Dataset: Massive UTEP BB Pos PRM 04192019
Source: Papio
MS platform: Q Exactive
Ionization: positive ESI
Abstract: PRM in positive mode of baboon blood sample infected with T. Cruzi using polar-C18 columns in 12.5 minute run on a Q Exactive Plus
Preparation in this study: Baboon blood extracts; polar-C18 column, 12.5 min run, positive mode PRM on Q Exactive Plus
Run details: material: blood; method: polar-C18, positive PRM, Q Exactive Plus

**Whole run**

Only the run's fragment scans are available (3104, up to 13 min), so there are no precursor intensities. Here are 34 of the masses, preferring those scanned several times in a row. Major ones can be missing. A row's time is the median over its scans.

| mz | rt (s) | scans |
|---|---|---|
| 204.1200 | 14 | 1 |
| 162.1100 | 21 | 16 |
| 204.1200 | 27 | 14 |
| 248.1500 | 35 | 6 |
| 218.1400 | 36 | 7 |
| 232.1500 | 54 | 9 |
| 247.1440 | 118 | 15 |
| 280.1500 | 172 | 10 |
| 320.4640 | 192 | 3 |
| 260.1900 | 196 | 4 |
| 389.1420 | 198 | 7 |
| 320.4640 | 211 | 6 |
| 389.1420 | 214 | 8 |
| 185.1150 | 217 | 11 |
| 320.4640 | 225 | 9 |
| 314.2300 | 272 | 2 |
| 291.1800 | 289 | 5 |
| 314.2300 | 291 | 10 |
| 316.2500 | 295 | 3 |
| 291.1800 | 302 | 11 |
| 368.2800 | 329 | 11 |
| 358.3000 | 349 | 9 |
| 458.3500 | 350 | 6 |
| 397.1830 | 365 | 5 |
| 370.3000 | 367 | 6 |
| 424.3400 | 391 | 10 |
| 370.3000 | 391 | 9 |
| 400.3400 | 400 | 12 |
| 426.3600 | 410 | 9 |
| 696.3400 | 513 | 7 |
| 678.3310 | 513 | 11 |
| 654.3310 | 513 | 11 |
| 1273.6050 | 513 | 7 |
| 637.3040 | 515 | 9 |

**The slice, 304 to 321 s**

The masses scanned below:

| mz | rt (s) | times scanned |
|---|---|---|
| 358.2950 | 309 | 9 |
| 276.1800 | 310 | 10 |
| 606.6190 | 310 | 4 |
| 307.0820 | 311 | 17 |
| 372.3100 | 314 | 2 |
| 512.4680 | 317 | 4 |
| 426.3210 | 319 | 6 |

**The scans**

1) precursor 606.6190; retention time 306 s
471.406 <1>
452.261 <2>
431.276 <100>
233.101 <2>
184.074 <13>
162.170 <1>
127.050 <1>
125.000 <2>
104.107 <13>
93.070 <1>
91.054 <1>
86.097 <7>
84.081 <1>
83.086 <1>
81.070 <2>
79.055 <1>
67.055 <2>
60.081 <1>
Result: By mass alone: 104.107 C5H14NO+, 86.097 C5H12N+.

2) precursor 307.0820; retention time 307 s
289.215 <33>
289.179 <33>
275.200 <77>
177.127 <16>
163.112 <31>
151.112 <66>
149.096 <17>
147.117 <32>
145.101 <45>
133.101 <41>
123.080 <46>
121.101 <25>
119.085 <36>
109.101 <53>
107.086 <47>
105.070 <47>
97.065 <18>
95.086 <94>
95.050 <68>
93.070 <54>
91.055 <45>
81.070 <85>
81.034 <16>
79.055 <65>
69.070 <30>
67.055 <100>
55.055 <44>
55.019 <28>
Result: By mass alone: 109.101 C8H13+, 107.086 C8H11+, 105.070 C8H9+, 95.086 C7H11+, 93.070 C7H9+, 91.055 C7H7+, 81.070 C6H9+, 79.055 C6H7+, 69.070 C5H9+, 67.055 C5H7+, 55.055 C4H7+, 55.019 C3H3O+. Formula candidates: C15H15O7+ 0.44.

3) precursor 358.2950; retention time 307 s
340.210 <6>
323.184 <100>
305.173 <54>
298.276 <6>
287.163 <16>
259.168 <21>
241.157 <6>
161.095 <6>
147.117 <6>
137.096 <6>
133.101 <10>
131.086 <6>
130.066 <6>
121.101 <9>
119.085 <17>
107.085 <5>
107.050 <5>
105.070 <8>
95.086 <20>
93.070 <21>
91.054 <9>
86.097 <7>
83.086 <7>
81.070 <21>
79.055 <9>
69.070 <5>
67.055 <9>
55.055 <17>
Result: Tentative composition C20H40NO4+. A better scan would help confirm this. Some main peaks are unassigned, so the spectrum may be mixed.

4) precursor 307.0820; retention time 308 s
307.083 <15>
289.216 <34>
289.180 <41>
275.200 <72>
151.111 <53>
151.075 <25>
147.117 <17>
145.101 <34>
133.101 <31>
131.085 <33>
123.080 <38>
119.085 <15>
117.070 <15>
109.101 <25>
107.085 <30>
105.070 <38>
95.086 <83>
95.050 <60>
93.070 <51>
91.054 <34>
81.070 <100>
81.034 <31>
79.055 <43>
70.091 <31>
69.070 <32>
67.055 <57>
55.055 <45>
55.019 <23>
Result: By mass alone: 117.070 C9H9+, 105.070 C8H9+, 95.086 C7H11+, 93.070 C7H9+, 91.054 C7H7+, 81.070 C6H9+, 79.055 C6H7+, 69.070 C5H9+, 67.055 C5H7+, 55.055 C4H7+, 55.019 C3H3O+.

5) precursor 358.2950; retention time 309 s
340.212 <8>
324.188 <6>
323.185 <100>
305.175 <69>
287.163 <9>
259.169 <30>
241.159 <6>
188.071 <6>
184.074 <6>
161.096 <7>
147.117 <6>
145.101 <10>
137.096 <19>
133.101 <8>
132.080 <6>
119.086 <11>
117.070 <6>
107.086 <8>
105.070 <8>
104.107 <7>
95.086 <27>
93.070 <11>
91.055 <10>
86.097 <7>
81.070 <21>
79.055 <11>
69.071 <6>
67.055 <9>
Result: Tentative composition C20H40NO4+. A better scan would help confirm this. Some main peaks are unassigned, so the spectrum may be mixed.

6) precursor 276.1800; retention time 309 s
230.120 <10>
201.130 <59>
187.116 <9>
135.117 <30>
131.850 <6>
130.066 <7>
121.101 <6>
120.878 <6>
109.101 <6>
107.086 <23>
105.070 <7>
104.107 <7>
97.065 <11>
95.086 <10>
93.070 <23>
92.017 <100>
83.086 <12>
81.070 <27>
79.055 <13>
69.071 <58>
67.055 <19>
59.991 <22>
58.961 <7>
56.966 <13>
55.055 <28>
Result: Tentative composition C13H26NO5+.
Peak formulas, by exact mass: 55.055 = C4H7+; 67.055 = C5H7+; 69.071 = C5H9+; 79.055 = C6H7+; 81.070 = C6H9+; 83.086 = C6H11+; 93.070 = C7H9+; 95.086 = C7H11+; 97.065 = C6H9O+; 104.107 = C5H14NO+; 105.070 = C8H9+; 107.086 = C8H11+; 109.101 = C8H13+; 121.101 = C9H13+; 130.066 = C9H8N+; 135.117 = C10H15+

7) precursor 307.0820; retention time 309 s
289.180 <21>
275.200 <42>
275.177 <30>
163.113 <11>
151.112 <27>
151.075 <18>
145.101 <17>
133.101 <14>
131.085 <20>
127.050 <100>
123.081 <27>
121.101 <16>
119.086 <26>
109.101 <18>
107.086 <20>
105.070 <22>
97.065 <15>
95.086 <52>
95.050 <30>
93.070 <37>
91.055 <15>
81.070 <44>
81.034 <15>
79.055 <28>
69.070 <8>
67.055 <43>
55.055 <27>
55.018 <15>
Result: By mass alone: 133.101 C10H13+, 119.086 C9H11+, 109.101 C8H13+, 107.086 C8H11+, 105.070 C8H9+, 95.086 C7H11+, 93.070 C7H9+, 91.055 C7H7+, 81.070 C6H9+, 79.055 C6H7+, 69.070 C5H9+, 67.055 C5H7+, 55.055 C4H7+, 55.018 C3H3O+.

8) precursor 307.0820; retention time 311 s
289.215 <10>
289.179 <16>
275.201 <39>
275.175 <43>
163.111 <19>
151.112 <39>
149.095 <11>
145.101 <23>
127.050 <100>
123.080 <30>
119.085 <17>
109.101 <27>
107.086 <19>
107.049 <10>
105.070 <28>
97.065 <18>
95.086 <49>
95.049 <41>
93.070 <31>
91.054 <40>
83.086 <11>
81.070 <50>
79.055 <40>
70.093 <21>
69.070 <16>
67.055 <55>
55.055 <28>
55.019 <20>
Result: Tentative composition C15H15O7+. This spectrum alone may not be enough to confirm it.
Peak formulas, by exact mass: 55.019 = C3H3O+; 55.055 = C4H7+; 67.055 = C5H7+; 69.070 = C5H9+; 79.055 = C6H7+; 81.070 = C6H9+; 91.054 = C7H7+; 93.070 = C7H9+; 95.049 = C6H7O+; 95.086 = C7H11+; 97.065 = C6H9O+; 105.070 = C8H9+; 107.049 = C7H7O+; 107.086 = C8H11+; 119.085 = C9H11+; 123.080 = C8H11O+; 145.101 = C11H13+

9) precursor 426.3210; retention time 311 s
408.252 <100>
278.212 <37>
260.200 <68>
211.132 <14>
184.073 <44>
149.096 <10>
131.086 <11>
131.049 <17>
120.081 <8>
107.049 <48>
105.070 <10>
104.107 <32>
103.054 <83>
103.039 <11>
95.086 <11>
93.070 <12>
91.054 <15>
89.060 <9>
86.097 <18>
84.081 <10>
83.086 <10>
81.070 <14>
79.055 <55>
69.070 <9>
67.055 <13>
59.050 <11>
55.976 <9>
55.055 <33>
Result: By mass alone: 131.086 C10H11+, 105.070 C8H9+, 104.107 C5H14NO+, 103.054 C8H7+, 103.039 C4H7O3+, 95.086 C7H11+, 93.070 C7H9+, 91.054 C7H7+, 89.060 C4H9O2+, 86.097 C5H12N+, 84.081 C5H10N+, 83.086 C6H11+, 81.070 C6H9+, 79.055 C6H7+, 69.070 C5H9+, 67.055 C5H7+, 59.050 C3H7O+, 55.055 C4H7+.

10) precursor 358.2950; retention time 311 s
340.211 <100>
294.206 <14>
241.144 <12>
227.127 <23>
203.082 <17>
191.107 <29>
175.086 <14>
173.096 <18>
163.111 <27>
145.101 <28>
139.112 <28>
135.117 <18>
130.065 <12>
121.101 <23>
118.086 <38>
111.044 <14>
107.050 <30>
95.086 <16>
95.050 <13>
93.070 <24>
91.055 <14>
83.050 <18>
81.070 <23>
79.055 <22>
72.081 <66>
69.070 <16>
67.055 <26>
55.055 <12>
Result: Composition C20H40NO4+; not identified further. A better scan would help confirm this.
Peak formulas, by exact mass: 55.055 = C4H7+; 67.055 = C5H7+; 69.070 = C5H9+; 72.081 = C4H10N+; 79.055 = C6H7+; 81.070 = C6H9+; 83.050 = C5H7O+; 91.055 = C7H7+; 93.070 = C7H9+; 95.050 = C6H7O+; 95.086 = C7H11+; 107.050 = C7H7O+; 111.044 = C6H7O2+; 118.086 = C5H12NO2+; 121.101 = C9H13+; 130.065 = C9H8N+; 135.117 = C10H15+; 139.112 = C9H15O+; 145.101 = C11H13+; 163.111 = C11H15O+; 173.096 = C12H13O+; 191.107 = C12H15O2+

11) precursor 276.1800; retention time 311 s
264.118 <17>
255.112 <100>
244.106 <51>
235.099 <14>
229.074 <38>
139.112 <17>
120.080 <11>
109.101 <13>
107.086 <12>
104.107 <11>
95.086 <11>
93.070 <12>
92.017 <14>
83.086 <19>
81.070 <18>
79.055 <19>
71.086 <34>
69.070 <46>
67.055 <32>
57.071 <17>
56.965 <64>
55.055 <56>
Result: Composition C13H26NO5+; not identified further. A better scan would help confirm this.
Peak formulas, by exact mass: 55.055 = C4H7+; 57.071 = C4H9+; 67.055 = C5H7+; 69.070 = C5H9+; 71.086 = C5H11+; 79.055 = C6H7+; 81.070 = C6H9+; 83.086 = C6H11+; 93.070 = C7H9+; 95.086 = C7H11+; 104.107 = C5H14NO+; 107.086 = C8H11+; 109.101 = C8H13+; 120.080 = C8H10N+; 139.112 = C9H15O+

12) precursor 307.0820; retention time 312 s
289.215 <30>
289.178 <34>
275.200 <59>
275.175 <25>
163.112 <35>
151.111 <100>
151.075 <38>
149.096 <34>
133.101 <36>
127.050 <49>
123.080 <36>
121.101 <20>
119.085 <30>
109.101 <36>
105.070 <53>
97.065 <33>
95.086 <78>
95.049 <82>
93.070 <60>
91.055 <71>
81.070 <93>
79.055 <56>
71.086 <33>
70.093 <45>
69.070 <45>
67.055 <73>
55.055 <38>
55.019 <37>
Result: Formula candidates: C15H15O7+ 0.55. Under C15H15O7+: peaks explained: 151.075 C9H11O2+, 123.080 C8H11O+, 119.085 C9H11+, 105.070 C8H9+, 97.065 C6H9O+, 95.086 C7H11+, 95.049 C6H7O+, 93.070 C7H9+, 91.055 C7H7+, 81.070 C6H9+, 79.055 C6H7+, 69.070 C5H9+, 67.055 C5H7+, 55.055 C4H7+, 55.019 C3H3O+.

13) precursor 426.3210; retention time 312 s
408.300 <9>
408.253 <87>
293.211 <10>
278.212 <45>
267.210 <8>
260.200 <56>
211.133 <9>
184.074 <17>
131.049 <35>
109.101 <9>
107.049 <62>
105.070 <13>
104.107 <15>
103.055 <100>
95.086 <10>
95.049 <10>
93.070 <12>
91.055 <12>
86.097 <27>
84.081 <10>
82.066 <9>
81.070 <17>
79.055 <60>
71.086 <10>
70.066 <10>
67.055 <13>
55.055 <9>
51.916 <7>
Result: Composition C24H44NO5+; not identified further. Likely class: Steroids and steroid derivatives. A better scan would help confirm this.
Peak formulas, by exact mass: 55.055 = C4H7+; 67.055 = C5H7+; 71.086 = C5H11+; 79.055 = C6H7+; 81.070 = C6H9+; 91.055 = C7H7+; 93.070 = C7H9+; 95.049 = C6H7O+; 95.086 = C7H11+; 103.055 = C8H7+; 105.070 = C8H9+; 107.049 = C7H7O+; 109.101 = C8H13+; 131.049 = C9H7O+; 211.133 = C12H19O3+; 278.212 = C17H28NO2+; 293.211 = C18H29O3+

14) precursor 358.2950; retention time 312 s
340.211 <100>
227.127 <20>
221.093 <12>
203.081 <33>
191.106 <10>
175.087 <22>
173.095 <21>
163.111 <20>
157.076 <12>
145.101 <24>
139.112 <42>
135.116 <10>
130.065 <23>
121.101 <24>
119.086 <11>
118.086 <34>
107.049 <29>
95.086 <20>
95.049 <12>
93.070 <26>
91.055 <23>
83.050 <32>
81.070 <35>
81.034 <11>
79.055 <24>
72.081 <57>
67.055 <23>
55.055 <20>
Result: Composition C20H40NO4+; not identified further. A better scan would help confirm this.
Peak formulas, by exact mass: 55.055 = C4H7+; 67.055 = C5H7+; 72.081 = C4H10N+; 79.055 = C6H7+; 81.034 = C5H5O+; 81.070 = C6H9+; 83.050 = C5H7O+; 91.055 = C7H7+; 93.070 = C7H9+; 95.049 = C6H7O+; 95.086 = C7H11+; 107.049 = C7H7O+; 118.086 = C5H12NO2+; 119.086 = C9H11+; 121.101 = C9H13+; 130.065 = C9H8N+; 135.116 = C10H15+; 139.112 = C9H15O+; 145.101 = C11H13+; 163.111 = C11H15O+; 173.095 = C12H13O+; 191.106 = C12H15O2+

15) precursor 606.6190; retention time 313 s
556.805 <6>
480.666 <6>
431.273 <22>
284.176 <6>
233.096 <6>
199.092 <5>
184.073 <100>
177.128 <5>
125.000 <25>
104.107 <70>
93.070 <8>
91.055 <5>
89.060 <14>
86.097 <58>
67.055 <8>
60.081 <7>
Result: By mass alone: 104.107 C5H14NO+, 93.070 C7H9+, 91.055 C7H7+, 89.060 C4H9O2+, 86.097 C5H12N+, 67.055 C5H7+, 60.081 C3H10N+.

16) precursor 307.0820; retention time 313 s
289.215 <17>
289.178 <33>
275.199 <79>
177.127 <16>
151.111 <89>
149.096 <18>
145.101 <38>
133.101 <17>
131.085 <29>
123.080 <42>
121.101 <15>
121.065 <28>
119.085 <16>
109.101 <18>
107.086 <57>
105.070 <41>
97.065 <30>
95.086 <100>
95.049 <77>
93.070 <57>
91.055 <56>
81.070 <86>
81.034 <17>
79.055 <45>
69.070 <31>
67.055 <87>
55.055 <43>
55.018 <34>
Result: By mass alone: 107.086 C8H11+, 95.086 C7H11+, 93.070 C7H9+, 91.055 C7H7+, 81.070 C6H9+, 79.055 C6H7+, 69.070 C5H9+, 67.055 C5H7+, 55.055 C4H7+, 55.018 C3H3O+. Formula candidates: C15H15O7+ 0.45.

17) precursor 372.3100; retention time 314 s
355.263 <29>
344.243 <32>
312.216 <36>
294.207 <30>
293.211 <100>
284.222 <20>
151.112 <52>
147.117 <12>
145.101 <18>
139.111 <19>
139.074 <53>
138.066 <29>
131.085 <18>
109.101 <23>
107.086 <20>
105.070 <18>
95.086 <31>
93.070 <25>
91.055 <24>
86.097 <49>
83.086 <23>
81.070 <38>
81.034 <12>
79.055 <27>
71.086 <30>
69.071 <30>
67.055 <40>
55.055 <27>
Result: Composition C21H42NO4+; not identified further. A better scan would help confirm this.
Peak formulas, by exact mass: 55.055 = C4H7+; 67.055 = C5H7+; 69.071 = C5H9+; 71.086 = C5H11+; 79.055 = C6H7+; 81.034 = C5H5O+; 81.070 = C6H9+; 83.086 = C6H11+; 91.055 = C7H7+; 93.070 = C7H9+; 95.086 = C7H11+; 105.070 = C8H9+; 107.086 = C8H11+; 109.101 = C8H13+; 131.085 = C10H11+; 139.111 = C9H15O+; 145.101 = C11H13+; 147.117 = C11H15+; 151.112 = C10H15O+; 284.222 = C16H30NO3+ (loss of C5H12O)

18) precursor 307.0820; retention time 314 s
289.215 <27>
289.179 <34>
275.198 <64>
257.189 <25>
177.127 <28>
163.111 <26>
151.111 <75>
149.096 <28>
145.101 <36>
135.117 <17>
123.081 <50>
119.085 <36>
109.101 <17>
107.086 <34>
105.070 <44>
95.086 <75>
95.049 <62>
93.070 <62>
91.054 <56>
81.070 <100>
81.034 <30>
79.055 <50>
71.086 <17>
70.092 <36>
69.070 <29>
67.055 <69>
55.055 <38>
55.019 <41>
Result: By mass alone: 109.101 C8H13+, 107.086 C8H11+, 95.086 C7H11+, 93.070 C7H9+, 91.054 C7H7+, 81.070 C6H9+, 79.055 C6H7+, 71.086 C5H11+, 69.070 C5H9+, 67.055 C5H7+, 55.055 C4H7+, 55.019 C3H3O+. Formula candidates: C15H15O7+ 0.41.

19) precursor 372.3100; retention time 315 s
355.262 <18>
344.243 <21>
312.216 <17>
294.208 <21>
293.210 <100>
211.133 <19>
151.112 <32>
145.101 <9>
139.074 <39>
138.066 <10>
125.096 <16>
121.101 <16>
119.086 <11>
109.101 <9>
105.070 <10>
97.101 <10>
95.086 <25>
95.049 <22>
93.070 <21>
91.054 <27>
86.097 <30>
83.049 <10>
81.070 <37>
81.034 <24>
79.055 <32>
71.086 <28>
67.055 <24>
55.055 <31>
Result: Composition C21H42NO4+; not identified further. A better scan would help confirm this.
Peak formulas, by exact mass: 55.055 = C4H7+; 67.055 = C5H7+; 71.086 = C5H11+; 79.055 = C6H7+; 81.034 = C5H5O+; 81.070 = C6H9+; 83.049 = C5H7O+; 91.054 = C7H7+; 93.070 = C7H9+; 95.049 = C6H7O+; 95.086 = C7H11+; 97.101 = C7H13+; 105.070 = C8H9+; 109.101 = C8H13+; 119.086 = C9H11+; 121.101 = C9H13+; 125.096 = C8H13O+; 145.101 = C11H13+; 151.112 = C10H15O+

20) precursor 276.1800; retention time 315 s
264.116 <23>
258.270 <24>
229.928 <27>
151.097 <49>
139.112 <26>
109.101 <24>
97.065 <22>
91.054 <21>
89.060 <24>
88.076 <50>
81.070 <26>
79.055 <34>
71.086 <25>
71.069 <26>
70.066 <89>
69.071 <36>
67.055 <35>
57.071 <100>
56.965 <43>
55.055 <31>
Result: Tentative composition C13H26NO5+.
Peak formulas, by exact mass: 55.055 = C4H7+; 57.071 = C4H9+; 67.055 = C5H7+; 69.071 = C5H9+; 71.086 = C5H11+; 79.055 = C6H7+; 81.070 = C6H9+; 89.060 = C4H9O2+; 91.054 = C7H7+; 97.065 = C6H9O+; 109.101 = C8H13+; 139.112 = C9H15O+; 151.097 = C6H15O4+

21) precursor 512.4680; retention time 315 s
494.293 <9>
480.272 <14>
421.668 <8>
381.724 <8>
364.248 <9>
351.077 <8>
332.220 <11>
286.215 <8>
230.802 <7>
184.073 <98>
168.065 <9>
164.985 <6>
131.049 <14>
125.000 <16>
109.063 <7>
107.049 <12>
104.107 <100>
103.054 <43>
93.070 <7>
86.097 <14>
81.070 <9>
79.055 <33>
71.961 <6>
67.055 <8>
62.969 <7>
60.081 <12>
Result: By mass alone: 104.107 C5H14NO+, 103.054 C8H7+, 93.070 C7H9+, 86.097 C5H12N+, 81.070 C6H9+, 79.055 C6H7+, 67.055 C5H7+, 60.081 C3H10N+.

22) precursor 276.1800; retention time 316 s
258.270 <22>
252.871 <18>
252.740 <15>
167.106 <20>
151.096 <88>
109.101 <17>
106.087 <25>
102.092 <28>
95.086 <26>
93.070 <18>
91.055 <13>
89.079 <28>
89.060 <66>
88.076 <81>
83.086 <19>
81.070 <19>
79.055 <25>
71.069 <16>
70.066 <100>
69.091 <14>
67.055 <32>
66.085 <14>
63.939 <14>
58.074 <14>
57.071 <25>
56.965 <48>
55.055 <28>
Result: Tentative composition C13H26NO5+.
Peak formulas, by exact mass: 55.055 = C4H7+; 57.071 = C4H9+; 67.055 = C5H7+; 79.055 = C6H7+; 81.070 = C6H9+; 83.086 = C6H11+; 89.060 = C4H9O2+; 91.055 = C7H7+; 93.070 = C7H9+; 95.086 = C7H11+; 109.101 = C8H13+; 151.096 = C6H15O4+; 167.106 = C10H15O2+

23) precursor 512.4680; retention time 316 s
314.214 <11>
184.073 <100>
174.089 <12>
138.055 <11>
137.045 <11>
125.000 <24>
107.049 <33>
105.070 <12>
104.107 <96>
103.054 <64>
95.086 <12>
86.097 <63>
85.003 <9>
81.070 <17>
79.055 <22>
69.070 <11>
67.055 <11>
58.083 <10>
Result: By mass alone: 105.070 C8H9+, 104.107 C5H14NO+, 103.054 C8H7+, 95.086 C7H11+, 86.097 C5H12N+, 81.070 C6H9+, 79.055 C6H7+, 69.070 C5H9+, 67.055 C5H7+.

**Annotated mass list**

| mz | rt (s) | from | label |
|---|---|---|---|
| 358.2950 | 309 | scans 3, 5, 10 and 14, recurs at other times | tentatively C20H40NO4+ (the spectrum may be mixed) (perhaps background, or a peak's tail) |
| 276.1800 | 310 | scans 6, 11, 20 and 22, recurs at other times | tentatively C13H26NO5+ (perhaps background, or a peak's tail) |
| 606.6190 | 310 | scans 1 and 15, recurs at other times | unassigned (perhaps background, or a peak's tail) |
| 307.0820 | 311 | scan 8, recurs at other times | tentatively C15H15O7+ (perhaps background, or a peak's tail) |
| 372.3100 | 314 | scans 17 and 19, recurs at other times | probably C21H42NO4+ (perhaps background, or a peak's tail) |
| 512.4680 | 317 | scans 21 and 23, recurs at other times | unassigned (perhaps background, or a peak's tail) |
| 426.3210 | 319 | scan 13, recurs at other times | probably C24H44NO5+ (perhaps background, or a peak's tail) |